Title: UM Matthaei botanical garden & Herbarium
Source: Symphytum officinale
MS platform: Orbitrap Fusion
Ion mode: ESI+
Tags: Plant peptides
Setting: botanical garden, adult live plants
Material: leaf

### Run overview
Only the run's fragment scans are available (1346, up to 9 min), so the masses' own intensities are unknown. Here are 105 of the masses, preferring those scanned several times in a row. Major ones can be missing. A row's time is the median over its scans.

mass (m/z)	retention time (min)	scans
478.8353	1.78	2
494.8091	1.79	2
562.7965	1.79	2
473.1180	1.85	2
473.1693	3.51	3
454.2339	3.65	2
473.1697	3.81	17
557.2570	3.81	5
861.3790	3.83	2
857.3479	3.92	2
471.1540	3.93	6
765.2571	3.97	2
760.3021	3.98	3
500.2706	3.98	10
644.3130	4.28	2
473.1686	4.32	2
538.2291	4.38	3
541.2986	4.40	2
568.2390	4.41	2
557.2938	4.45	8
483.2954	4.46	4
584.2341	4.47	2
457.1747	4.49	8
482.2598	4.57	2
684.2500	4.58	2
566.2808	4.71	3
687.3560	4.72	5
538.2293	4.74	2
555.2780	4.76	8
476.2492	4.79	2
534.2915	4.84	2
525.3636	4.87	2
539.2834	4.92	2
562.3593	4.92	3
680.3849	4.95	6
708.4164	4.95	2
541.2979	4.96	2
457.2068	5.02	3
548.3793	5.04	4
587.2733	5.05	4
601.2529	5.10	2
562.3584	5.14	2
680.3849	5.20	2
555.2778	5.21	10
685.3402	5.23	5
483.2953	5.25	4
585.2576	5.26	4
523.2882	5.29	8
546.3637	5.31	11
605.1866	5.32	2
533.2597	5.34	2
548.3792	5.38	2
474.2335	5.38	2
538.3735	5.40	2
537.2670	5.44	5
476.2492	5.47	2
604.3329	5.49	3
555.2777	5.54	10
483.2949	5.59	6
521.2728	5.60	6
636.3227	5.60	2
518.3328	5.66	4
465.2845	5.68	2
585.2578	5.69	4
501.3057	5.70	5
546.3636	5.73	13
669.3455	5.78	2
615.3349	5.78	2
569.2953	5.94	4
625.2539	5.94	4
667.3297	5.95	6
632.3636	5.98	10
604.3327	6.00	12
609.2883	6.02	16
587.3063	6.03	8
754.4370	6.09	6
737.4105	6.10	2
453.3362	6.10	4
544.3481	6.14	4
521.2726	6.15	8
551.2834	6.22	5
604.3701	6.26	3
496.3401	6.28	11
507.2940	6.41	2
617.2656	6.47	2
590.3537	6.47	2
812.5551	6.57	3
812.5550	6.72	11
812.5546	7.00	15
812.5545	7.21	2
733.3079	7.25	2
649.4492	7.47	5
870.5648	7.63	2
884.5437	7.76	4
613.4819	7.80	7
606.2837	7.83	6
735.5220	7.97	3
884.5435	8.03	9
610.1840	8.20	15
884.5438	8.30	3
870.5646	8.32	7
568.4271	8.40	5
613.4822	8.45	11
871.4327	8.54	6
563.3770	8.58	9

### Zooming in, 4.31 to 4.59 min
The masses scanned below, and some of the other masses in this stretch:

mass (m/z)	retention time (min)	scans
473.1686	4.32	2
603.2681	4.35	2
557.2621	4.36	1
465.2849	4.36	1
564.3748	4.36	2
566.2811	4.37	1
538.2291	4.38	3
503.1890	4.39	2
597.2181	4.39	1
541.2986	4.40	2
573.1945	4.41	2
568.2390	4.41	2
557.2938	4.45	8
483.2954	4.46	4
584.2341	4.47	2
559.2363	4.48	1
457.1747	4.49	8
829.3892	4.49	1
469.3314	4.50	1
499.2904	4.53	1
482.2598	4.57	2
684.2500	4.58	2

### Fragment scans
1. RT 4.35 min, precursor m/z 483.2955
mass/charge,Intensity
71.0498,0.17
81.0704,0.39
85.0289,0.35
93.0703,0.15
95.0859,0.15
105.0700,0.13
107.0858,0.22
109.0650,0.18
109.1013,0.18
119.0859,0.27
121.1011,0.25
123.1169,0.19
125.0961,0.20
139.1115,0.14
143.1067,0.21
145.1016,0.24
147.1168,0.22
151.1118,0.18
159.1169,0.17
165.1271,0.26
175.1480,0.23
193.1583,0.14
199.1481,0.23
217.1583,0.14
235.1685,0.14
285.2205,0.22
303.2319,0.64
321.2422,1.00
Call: Ion formula C26H43O8+; adduct and structure open.
Annotated peaks:
321.2422 = C20H33O3+
303.2319 = C20H31O2+
285.2205 = C20H29O+
235.1685 = C15H23O2+
217.1583 = C15H21O+
199.1481 = C15H19+
193.1583 = C13H21O+
175.1480 = C13H19+
165.1271 = C11H17O+
159.1169 = C12H15+
151.1118 = C10H15O+
147.1168 = C11H15+
145.1016 = C11H13+
143.1067 = C8H15O2+
139.1115 = C9H15O+
125.0961 = C8H13O+
123.1169 = C9H15+
121.1011 = C9H13+
119.0859 = C9H11+
109.1013 = C8H13+
109.0650 = C7H9O+
107.0858 = C8H11+
105.0700 = C8H9+
95.0859 = C7H11+
93.0703 = C7H9+
85.0289 = C4H5O2+
81.0704 = C6H9+
71.0498 = C4H7O+

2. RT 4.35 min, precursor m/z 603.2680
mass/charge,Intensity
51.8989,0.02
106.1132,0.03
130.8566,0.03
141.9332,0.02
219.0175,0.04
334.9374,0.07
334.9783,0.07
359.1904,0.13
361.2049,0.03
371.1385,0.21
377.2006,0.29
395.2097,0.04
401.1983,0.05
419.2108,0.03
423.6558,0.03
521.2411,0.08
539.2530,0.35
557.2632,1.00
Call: Precursor loses CH2O2 to 557.2632, CH2O2 + H2O to 539.2530. Candidate ion formulas, none certain: C32H40N2NaO8+ 0.59. Top candidate: [M+Na]+ of C32H40N2O8. Assuming C32H40N2NaO8+: assigned ions: 557.2632 C31H38N2NaO6+, 539.2530 C31H36N2NaO5+, 377.2006 C25H26N2Na+.

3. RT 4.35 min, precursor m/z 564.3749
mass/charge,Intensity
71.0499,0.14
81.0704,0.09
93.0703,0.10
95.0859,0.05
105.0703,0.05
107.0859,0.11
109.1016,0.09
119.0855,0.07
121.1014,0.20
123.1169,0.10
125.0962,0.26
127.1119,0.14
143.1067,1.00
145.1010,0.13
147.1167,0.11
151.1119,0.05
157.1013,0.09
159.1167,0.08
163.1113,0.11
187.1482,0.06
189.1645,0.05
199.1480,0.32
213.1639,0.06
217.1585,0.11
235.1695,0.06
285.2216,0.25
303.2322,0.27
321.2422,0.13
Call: Likely formula C28H50O10 ([M+NH4]+, ion C28H54NO10+).
Annotated peaks:
303.2322 = C20H31O2+
285.2216 = C20H29O+
235.1695 = C15H23O2+
217.1585 = C15H21O+
213.1639 = C16H21+
199.1480 = C15H19+
189.1645 = C14H21+
187.1482 = C14H19+
163.1113 = C11H15O+
159.1167 = C12H15+
157.1013 = C12H13+
151.1119 = C10H15O+
147.1167 = C11H15+
145.1010 = C11H13+
143.1067 = C8H15O2+
127.1119 = C8H15O+
125.0962 = C8H13O+
123.1169 = C9H15+
121.1014 = C9H13+
119.0855 = C9H11+
109.1016 = C8H13+
107.0859 = C8H11+
105.0703 = C8H9+
95.0859 = C7H11+
93.0703 = C7H9+
81.0704 = C6H9+
71.0499 = C4H7O+

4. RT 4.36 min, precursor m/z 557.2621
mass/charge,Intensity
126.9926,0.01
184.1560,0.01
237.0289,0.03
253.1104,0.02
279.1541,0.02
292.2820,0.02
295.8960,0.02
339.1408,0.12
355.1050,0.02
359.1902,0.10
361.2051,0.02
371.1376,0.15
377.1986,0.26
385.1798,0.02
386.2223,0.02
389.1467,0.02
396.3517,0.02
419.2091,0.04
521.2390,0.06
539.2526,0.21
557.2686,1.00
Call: Precursor loses H2O to 539.2526, C6H12O6 to 377.1986.

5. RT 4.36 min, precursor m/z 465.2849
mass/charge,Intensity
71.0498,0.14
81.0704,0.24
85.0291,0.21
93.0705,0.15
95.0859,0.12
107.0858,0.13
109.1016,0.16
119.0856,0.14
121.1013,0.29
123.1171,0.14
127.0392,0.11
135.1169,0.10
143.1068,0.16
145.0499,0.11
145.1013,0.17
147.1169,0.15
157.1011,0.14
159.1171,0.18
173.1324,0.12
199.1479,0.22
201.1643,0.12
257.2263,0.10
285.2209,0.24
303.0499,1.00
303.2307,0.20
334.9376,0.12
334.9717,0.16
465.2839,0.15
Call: Best ion formula, uncertain: C26H41O7+.
Annotated peaks:
465.2839 = precursor
303.2307 = C20H31O2+
285.2209 = C20H29O+
257.2263 = C19H29+
201.1643 = C15H21+
199.1479 = C15H19+
173.1324 = C13H17+
159.1171 = C12H15+
157.1011 = C12H13+
147.1169 = C11H15+
145.1013 = C11H13+
145.0499 = C6H9O4+
143.1068 = C8H15O2+
135.1169 = C10H15+
127.0392 = C6H7O3+
123.1171 = C9H15+
121.1013 = C9H13+
119.0856 = C9H11+
109.1016 = C8H13+
107.0858 = C8H11+
95.0859 = C7H11+
93.0705 = C7H9+
85.0291 = C4H5O2+
81.0704 = C6H9+
71.0498 = C4H7O+
Ranked candidates for C26H40O7 [M+H]+:
19-(alpha-glucopyranosyloxy)isopimara-7,15-dien-3-one, C=CC1(C)CCC2C(=CCC3C(C)(COC4OC(CO)C(O)C(O)C4O)C(=O)CCC23C)C1 (0.21)
not listed (0.79)

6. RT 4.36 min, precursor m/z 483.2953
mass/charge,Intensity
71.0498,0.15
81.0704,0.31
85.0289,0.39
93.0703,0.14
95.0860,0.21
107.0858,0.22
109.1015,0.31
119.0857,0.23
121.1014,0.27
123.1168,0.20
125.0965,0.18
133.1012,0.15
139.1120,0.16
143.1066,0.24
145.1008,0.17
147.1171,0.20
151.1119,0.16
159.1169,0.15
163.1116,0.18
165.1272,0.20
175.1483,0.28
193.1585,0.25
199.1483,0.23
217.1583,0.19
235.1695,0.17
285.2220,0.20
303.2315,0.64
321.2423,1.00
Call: Ion formula C26H43O8+; adduct and structure open.
Annotated peaks:
321.2423 = C20H33O3+
303.2315 = C20H31O2+
285.2220 = C20H29O+
235.1695 = C15H23O2+
217.1583 = C15H21O+
199.1483 = C15H19+
193.1585 = C13H21O+
175.1483 = C13H19+
165.1272 = C11H17O+
163.1116 = C11H15O+
159.1169 = C12H15+
151.1119 = C10H15O+
147.1171 = C11H15+
145.1008 = C11H13+
143.1066 = C8H15O2+
139.1120 = C9H15O+
133.1012 = C10H13+
125.0965 = C8H13O+
123.1168 = C9H15+
121.1014 = C9H13+
119.0857 = C9H11+
109.1015 = C8H13+
107.0858 = C8H11+
95.0860 = C7H11+
93.0703 = C7H9+
85.0289 = C4H5O2+
81.0704 = C6H9+
71.0498 = C4H7O+

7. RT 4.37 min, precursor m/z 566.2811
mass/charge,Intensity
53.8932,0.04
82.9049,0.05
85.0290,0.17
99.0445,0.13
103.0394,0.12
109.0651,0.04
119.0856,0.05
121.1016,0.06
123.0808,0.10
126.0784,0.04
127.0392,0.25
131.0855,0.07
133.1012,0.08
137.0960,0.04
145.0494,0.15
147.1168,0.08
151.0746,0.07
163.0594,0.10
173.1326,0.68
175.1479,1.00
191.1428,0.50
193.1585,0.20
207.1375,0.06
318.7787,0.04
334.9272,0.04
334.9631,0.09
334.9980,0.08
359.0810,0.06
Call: Best ion formula, uncertain: C25H44NO13+.
Annotated peaks:
359.0810 = C11H19O13+
207.1375 = C13H19O2+
193.1585 = C13H21O+
191.1428 = C13H19O+
175.1479 = C13H19+
173.1326 = C13H17+
163.0594 = C6H11O5+
151.0746 = C9H11O2+
147.1168 = C11H15+
145.0494 = C6H9O4+
137.0960 = C9H13O+
133.1012 = C10H13+
131.0855 = C10H11+
127.0392 = C6H7O3+
123.0808 = C8H11O+
121.1016 = C9H13+
119.0856 = C9H11+
109.0651 = C7H9O+
103.0394 = C4H7O3+
99.0445 = C5H7O2+
85.0290 = C4H5O2+

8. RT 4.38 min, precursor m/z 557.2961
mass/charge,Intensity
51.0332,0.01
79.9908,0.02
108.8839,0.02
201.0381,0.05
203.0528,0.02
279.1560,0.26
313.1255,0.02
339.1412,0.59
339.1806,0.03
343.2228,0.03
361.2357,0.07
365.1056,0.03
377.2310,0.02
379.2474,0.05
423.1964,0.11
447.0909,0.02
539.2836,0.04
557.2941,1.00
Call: Likely formula C26H46O11 ([M+Na]+, ion C26H46NaO11+).
Annotated peaks:
557.2941 = precursor
539.2836 = C26H44NaO10+
365.1056 = C12H22NaO11+
361.2357 = C20H34NaO4+
339.1806 = C18H27O6+
339.1412 = C15H24NaO7+
313.1255 = C13H22NaO7+
279.1560 = C14H24NaO4+
201.0381 = C6H10NaO6+

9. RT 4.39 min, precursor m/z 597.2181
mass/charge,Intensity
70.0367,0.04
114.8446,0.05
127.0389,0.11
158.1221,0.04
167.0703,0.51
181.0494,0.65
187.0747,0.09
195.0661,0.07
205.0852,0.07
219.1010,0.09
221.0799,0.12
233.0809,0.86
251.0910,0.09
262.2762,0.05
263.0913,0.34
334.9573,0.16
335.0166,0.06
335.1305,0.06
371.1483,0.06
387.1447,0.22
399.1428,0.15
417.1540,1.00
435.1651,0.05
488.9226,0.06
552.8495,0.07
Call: Tentatively COc1cc(C(=O)C2COC(c3cc(OC)c(OC4OC(CO)C(O)C(O)C4O)c(OC)c3)C2CO)cc(OC)c1O or a related isomer (C28H36O14, [M+H]+). Likely class: Lignan glycosides.
Annotated peaks:
435.1651 = C22H27O9+
417.1540 = C22H25O8+
399.1428 = C22H23O7+
387.1447 = C21H23O7+
371.1483 = C21H23O6+
263.0913 = C14H15O5+
251.0910 = C13H15O5+
233.0809 = C13H13O4+
221.0799 = C12H13O4+
219.1010 = C13H15O3+
205.0852 = C12H13O3+
195.0661 = C10H11O4+
187.0747 = C12H11O2+
181.0494 = C9H9O4+
167.0703 = C9H11O3+
127.0389 = C6H7O3+

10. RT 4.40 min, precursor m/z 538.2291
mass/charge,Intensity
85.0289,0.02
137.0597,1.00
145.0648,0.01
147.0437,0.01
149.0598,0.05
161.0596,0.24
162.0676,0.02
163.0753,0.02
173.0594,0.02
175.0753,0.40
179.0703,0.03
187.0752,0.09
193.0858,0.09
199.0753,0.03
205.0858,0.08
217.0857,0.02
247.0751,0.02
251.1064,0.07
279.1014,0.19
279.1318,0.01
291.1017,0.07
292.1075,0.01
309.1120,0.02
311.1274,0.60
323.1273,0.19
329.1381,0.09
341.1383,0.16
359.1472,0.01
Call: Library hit: Dehydrodiconiferyl alcohol 4-O-beta-D-glucopyranoside; C26H32O11; [M+NH4]+; COc1cc(C2Oc3c(OC)cc(C=CCO)cc3C2CO)ccc1OC1OC(CO)C(O)C(O)C1O. Regioisomers cannot be ruled out by MS2. (Phenylpropanoids and polyketides / 2-arylbenzofuran flavonoids).
Annotated peaks:
341.1383 = C20H21O5+
329.1381 = C19H21O5+
311.1274 = C19H19O4+
291.1017 = C19H15O3+
279.1014 = C18H15O3+
251.1064 = C17H15O2+
247.0751 = C17H11O2+
217.0857 = C13H13O3+
205.0858 = C12H13O3+
199.0753 = C13H11O2+
193.0858 = C11H13O3+
187.0752 = C12H11O2+
175.0753 = C11H11O2+
173.0594 = C11H9O2+
161.0596 = C10H9O2+
149.0598 = C9H9O2+
147.0437 = C9H7O2+
137.0597 = C8H9O2+
85.0289 = C4H5O2+

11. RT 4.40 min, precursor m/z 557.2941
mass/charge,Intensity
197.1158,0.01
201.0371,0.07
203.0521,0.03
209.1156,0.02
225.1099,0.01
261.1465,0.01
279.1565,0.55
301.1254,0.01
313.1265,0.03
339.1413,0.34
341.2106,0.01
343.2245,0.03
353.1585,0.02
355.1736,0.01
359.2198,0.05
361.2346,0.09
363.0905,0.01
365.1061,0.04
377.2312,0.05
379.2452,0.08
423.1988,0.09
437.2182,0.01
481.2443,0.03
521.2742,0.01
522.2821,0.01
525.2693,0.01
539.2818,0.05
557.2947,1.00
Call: Likely formula C26H46O11 ([M+Na]+, ion C26H46NaO11+).
Annotated peaks:
557.2947 = precursor
539.2818 = C26H44NaO10+
423.1988 = C20H32NaO8+
379.2452 = C20H36NaO5+
377.2312 = C20H34NaO5+
365.1061 = C12H22NaO11+
361.2346 = C20H34NaO4+
359.2198 = C20H32NaO4+
343.2245 = C20H32NaO3+
339.1413 = C15H24NaO7+
313.1265 = C13H22NaO7+
279.1565 = C14H24NaO4+
209.1156 = C10H18NaO3+
203.0521 = C6H12NaO6+
201.0371 = C6H10NaO6+

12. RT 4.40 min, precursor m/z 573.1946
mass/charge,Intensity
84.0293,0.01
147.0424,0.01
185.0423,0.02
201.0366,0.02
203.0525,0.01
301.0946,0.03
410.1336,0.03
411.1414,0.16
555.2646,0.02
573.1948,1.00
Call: Likely formula C27H34O12 ([M+Na]+, ion C27H34NaO12+).
Annotated peaks:
573.1948 = precursor
411.1414 = C21H24NaO7+
410.1336 = C21H23NaO7+•
203.0525 = C6H12NaO6+
201.0366 = C6H10NaO6+
185.0423 = C6H10NaO5+
147.0424 = C7H8NaO2+
Ranked candidates for C27H34O12 [M+Na]+:
Tracheloside, COc1ccc(CC2COC(=O)C2(O)Cc2ccc(OC3OC(CO)C(O)C(O)C3O)c(OC)c2)cc1OC (0.12)
Eucommin A, COc1cc(C2OCC3C(c4cc(OC)c(OC5OC(CO)C(O)C(O)C5O)c(OC)c4)OCC23)ccc1O (0.05)
not listed (0.83)

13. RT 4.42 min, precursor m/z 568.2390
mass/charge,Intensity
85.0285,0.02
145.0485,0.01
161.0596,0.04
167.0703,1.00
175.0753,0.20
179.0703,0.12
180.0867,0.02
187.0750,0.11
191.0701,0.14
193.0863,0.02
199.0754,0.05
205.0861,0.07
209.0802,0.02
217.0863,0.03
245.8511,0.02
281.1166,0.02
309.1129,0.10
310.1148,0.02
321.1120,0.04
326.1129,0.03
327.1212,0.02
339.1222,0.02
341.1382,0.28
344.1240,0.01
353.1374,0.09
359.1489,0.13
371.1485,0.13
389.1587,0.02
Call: Comes out with scan 12, and the two masses fit one molecule, C27H34O12, as [M+Na]+ there and [M+NH4]+ here. Tentatively Scorzonoside, COc1cc(C2Oc3c(OC)cc(C=CCO)cc3C2CO)cc(OC)c1OC1OC(CO)C(O)C(O)C1O or a related isomer (C27H34O12, [M+NH4]+). Likely class: 2-arylbenzofuran flavonoids.
Annotated peaks:
371.1485 = C21H23O6+
359.1489 = C20H23O6+
341.1382 = C20H21O5+
309.1129 = C19H17O4+
205.0861 = C12H13O3+
199.0754 = C13H11O2+
191.0701 = C11H11O3+
187.0750 = C12H11O2+
179.0703 = C10H11O3+
175.0753 = C11H11O2+
167.0703 = C9H11O3+
Ranked candidates for C27H34O12 [M+NH4]+:
Scorzonoside, COc1cc(C2Oc3c(OC)cc(C=CCO)cc3C2CO)cc(OC)c1OC1OC(CO)C(O)C(O)C1O (0.13)
COc1cc(C2Oc3c(OC)cc(C=CCO)cc3C2COC2OC(CO)C(O)C(O)C2O)cc(OC)c1O (0.04)
not listed (0.83)

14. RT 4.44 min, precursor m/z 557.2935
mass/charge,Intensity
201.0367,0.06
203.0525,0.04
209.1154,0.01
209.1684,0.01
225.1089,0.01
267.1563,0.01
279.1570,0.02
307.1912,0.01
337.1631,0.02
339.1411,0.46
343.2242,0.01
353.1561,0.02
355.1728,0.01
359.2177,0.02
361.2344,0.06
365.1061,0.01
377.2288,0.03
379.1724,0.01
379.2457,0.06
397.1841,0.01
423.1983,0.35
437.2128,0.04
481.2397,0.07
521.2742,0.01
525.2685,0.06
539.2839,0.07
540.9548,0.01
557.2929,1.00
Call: Likely formula C26H46O11 ([M+Na]+, ion C26H46NaO11+).
Annotated peaks:
557.2929 = precursor
539.2839 = C26H44NaO10+
525.2685 = C25H42NaO10+
481.2397 = C23H38NaO9+
437.2128 = C21H34NaO8+
423.1983 = C20H32NaO8+
379.2457 = C20H36NaO5+
377.2288 = C20H34NaO5+
361.2344 = C20H34NaO4+
353.1561 = C16H26NaO7+
339.1411 = C15H24NaO7+
337.1631 = C16H26NaO6+
279.1570 = C14H24NaO4+
203.0525 = C6H12NaO6+
201.0367 = C6H10NaO6+

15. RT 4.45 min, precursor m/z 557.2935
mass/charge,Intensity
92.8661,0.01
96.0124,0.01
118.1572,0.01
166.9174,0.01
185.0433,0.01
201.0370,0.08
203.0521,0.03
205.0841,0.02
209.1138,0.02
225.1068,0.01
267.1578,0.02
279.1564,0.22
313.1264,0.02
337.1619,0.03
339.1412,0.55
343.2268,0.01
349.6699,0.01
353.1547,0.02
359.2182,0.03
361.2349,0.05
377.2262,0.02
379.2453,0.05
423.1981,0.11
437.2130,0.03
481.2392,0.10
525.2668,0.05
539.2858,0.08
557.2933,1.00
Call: Likely formula C26H46O11 ([M+Na]+, ion C26H46NaO11+).
Annotated peaks:
557.2933 = precursor
539.2858 = C26H44NaO10+
525.2668 = C25H42NaO10+
481.2392 = C23H38NaO9+
437.2130 = C21H34NaO8+
423.1981 = C20H32NaO8+
379.2453 = C20H36NaO5+
361.2349 = C20H34NaO4+
359.2182 = C20H32NaO4+
339.1412 = C15H24NaO7+
337.1619 = C16H26NaO6+
279.1564 = C14H24NaO4+
203.0521 = C6H12NaO6+
201.0370 = C6H10NaO6+

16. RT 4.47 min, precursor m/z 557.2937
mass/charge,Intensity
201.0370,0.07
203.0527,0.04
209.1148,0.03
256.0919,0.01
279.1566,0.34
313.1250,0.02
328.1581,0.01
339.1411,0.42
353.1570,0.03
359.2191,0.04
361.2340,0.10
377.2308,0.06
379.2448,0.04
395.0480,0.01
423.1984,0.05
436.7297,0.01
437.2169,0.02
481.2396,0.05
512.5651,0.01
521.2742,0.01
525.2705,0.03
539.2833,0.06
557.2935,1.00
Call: Likely formula C26H46O11 ([M+Na]+, ion C26H46NaO11+).
Annotated peaks:
557.2935 = precursor
539.2833 = C26H44NaO10+
481.2396 = C23H38NaO9+
423.1984 = C20H32NaO8+
379.2448 = C20H36NaO5+
377.2308 = C20H34NaO5+
361.2340 = C20H34NaO4+
359.2191 = C20H32NaO4+
353.1570 = C16H26NaO7+
339.1411 = C15H24NaO7+
313.1250 = C13H22NaO7+
279.1566 = C14H24NaO4+
209.1148 = C10H18NaO3+
203.0527 = C6H12NaO6+
201.0370 = C6H10NaO6+

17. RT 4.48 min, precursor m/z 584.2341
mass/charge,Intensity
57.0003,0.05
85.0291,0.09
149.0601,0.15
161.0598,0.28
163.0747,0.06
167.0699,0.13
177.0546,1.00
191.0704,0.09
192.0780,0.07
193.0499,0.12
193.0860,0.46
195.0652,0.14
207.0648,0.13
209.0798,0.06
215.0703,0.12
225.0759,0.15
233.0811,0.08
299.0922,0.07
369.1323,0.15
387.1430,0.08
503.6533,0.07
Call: Likely formula C27H34O13 ([M+NH4]+, ion C27H38NO13+). Likely class: Benzodioxanes.
Annotated peaks:
387.1430 = C21H23O7+
299.0922 = C17H15O5+
233.0811 = C13H13O4+
225.0759 = C11H13O5+
215.0703 = C13H11O3+
207.0648 = C11H11O4+
195.0652 = C10H11O4+
193.0860 = C11H13O3+
193.0499 = C10H9O4+
191.0704 = C11H11O3+
177.0546 = C10H9O3+
167.0699 = C9H11O3+
163.0747 = C10H11O2+
161.0598 = C10H9O2+
149.0601 = C9H9O2+
85.0291 = C4H5O2+
Ranked candidates for C27H34O13 [M+NH4]+:
COc1cc(C=CCO)cc2c1OC(CO)C(c1cc(OC)c(OC3OC(CO)C(O)C(O)C3O)c(OC)c1)O2 (in silico) (0.15)
not listed (0.85)

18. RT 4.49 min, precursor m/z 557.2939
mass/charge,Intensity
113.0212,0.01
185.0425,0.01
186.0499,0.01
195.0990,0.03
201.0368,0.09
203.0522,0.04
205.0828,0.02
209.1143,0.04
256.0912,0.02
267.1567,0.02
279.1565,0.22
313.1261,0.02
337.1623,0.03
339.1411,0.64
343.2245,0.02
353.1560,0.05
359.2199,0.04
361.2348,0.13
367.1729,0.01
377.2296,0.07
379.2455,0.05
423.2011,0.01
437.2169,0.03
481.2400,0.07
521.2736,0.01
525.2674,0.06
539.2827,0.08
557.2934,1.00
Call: Likely formula C26H46O11 ([M+Na]+, ion C26H46NaO11+).
Annotated peaks:
557.2934 = precursor
539.2827 = C26H44NaO10+
525.2674 = C25H42NaO10+
481.2400 = C23H38NaO9+
379.2455 = C20H36NaO5+
377.2296 = C20H34NaO5+
361.2348 = C20H34NaO4+
359.2199 = C20H32NaO4+
353.1560 = C16H26NaO7+
339.1411 = C15H24NaO7+
337.1623 = C16H26NaO6+
279.1565 = C14H24NaO4+
209.1143 = C10H18NaO3+
203.0522 = C6H12NaO6+
201.0368 = C6H10NaO6+
195.0990 = C9H16NaO3+

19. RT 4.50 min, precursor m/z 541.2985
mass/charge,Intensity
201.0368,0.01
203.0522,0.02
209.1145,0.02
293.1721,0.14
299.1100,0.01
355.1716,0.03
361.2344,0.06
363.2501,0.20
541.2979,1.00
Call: Likely formula C26H46O10 ([M+Na]+, ion C26H46NaO10+).
Annotated peaks:
541.2979 = precursor
363.2501 = C20H36NaO4+
361.2344 = C20H34NaO4+
355.1716 = C16H28NaO7+
293.1721 = C15H26NaO4+
209.1145 = C10H18NaO3+
203.0522 = C6H12NaO6+

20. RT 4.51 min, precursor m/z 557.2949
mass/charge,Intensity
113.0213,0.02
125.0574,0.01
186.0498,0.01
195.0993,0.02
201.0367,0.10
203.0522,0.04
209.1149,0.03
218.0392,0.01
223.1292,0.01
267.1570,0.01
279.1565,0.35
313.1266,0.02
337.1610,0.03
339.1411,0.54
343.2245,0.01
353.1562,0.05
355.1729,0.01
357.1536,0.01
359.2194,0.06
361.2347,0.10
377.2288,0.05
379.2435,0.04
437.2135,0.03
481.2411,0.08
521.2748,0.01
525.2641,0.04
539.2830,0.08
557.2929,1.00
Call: Likely formula C26H46O11 ([M+Na]+, ion C26H46NaO11+).
Annotated peaks:
557.2929 = precursor
539.2830 = C26H44NaO10+
481.2411 = C23H38NaO9+
437.2135 = C21H34NaO8+
377.2288 = C20H34NaO5+
361.2347 = C20H34NaO4+
359.2194 = C20H32NaO4+
353.1562 = C16H26NaO7+
339.1411 = C15H24NaO7+
337.1610 = C16H26NaO6+
279.1565 = C14H24NaO4+
209.1149 = C10H18NaO3+
203.0522 = C6H12NaO6+
201.0367 = C6H10NaO6+
195.0993 = C9H16NaO3+

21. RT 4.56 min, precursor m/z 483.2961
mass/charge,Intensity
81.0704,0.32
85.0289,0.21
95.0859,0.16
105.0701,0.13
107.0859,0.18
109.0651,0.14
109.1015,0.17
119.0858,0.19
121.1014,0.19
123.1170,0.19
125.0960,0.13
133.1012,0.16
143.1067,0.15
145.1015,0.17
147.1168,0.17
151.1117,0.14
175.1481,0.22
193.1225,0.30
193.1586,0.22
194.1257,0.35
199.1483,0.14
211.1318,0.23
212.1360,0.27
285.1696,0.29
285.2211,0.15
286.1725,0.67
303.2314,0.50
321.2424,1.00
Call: Ion formula C26H43O8+; adduct and structure open.
Annotated peaks:
321.2424 = C20H33O3+
303.2314 = C20H31O2+
285.2211 = C20H29O+
285.1696 = C15H25O5+
199.1483 = C15H19+
193.1586 = C13H21O+
193.1225 = C12H17O2+
175.1481 = C13H19+
151.1117 = C10H15O+
147.1168 = C11H15+
145.1015 = C11H13+
143.1067 = C8H15O2+
133.1012 = C10H13+
125.0960 = C8H13O+
123.1170 = C9H15+
121.1014 = C9H13+
119.0858 = C9H11+
109.1015 = C8H13+
109.0651 = C7H9O+
107.0859 = C8H11+
105.0701 = C8H9+
95.0859 = C7H11+
85.0289 = C4H5O2+
81.0704 = C6H9+

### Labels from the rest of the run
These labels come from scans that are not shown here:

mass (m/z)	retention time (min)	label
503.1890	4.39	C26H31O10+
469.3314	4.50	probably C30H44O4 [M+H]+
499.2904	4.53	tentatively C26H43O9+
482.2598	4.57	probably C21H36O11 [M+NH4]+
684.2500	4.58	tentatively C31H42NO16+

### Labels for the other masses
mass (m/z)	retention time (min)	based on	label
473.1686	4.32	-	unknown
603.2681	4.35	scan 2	unknown
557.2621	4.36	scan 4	unknown
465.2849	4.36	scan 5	tentatively C26H41O7+
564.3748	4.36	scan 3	probably C28H50O10 [M+NH4]+
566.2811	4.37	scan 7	tentatively C25H44NO13+
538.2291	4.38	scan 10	putatively Dehydrodiconiferyl alcohol 4-O-beta-D-glucopyranoside or an isomer, C26H32O11 [M+NH4]+
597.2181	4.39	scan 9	tentatively COc1cc(C(=O)C2COC(c3cc(OC)c(OC4OC(CO)C(O)C(O)C4O)c(OC)c3)C2CO)cc(OC)c1O or an isomer, C28H36O14 [M+H]+
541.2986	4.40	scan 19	probably C26H46O10 [M+Na]+
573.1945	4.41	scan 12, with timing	probably [M+Na]+ of the molecule that gives 568.2390 (tentatively Scorzonoside or an isomer)
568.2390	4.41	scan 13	tentatively Scorzonoside or an isomer, C27H34O12 [M+NH4]+
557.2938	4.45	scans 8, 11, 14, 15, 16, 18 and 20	probably C26H46O11 [M+Na]+
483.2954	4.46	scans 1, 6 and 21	C26H43O8+
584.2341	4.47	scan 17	probably C27H34O13 [M+NH4]+
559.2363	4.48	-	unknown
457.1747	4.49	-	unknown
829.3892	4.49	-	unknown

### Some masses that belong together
- At 4.41 min, 2 masses probably come from one molecule, tentatively Scorzonoside or an isomer (C27H34O12): 568.2390 [M+NH4]+ and 573.1945 [M+Na]+.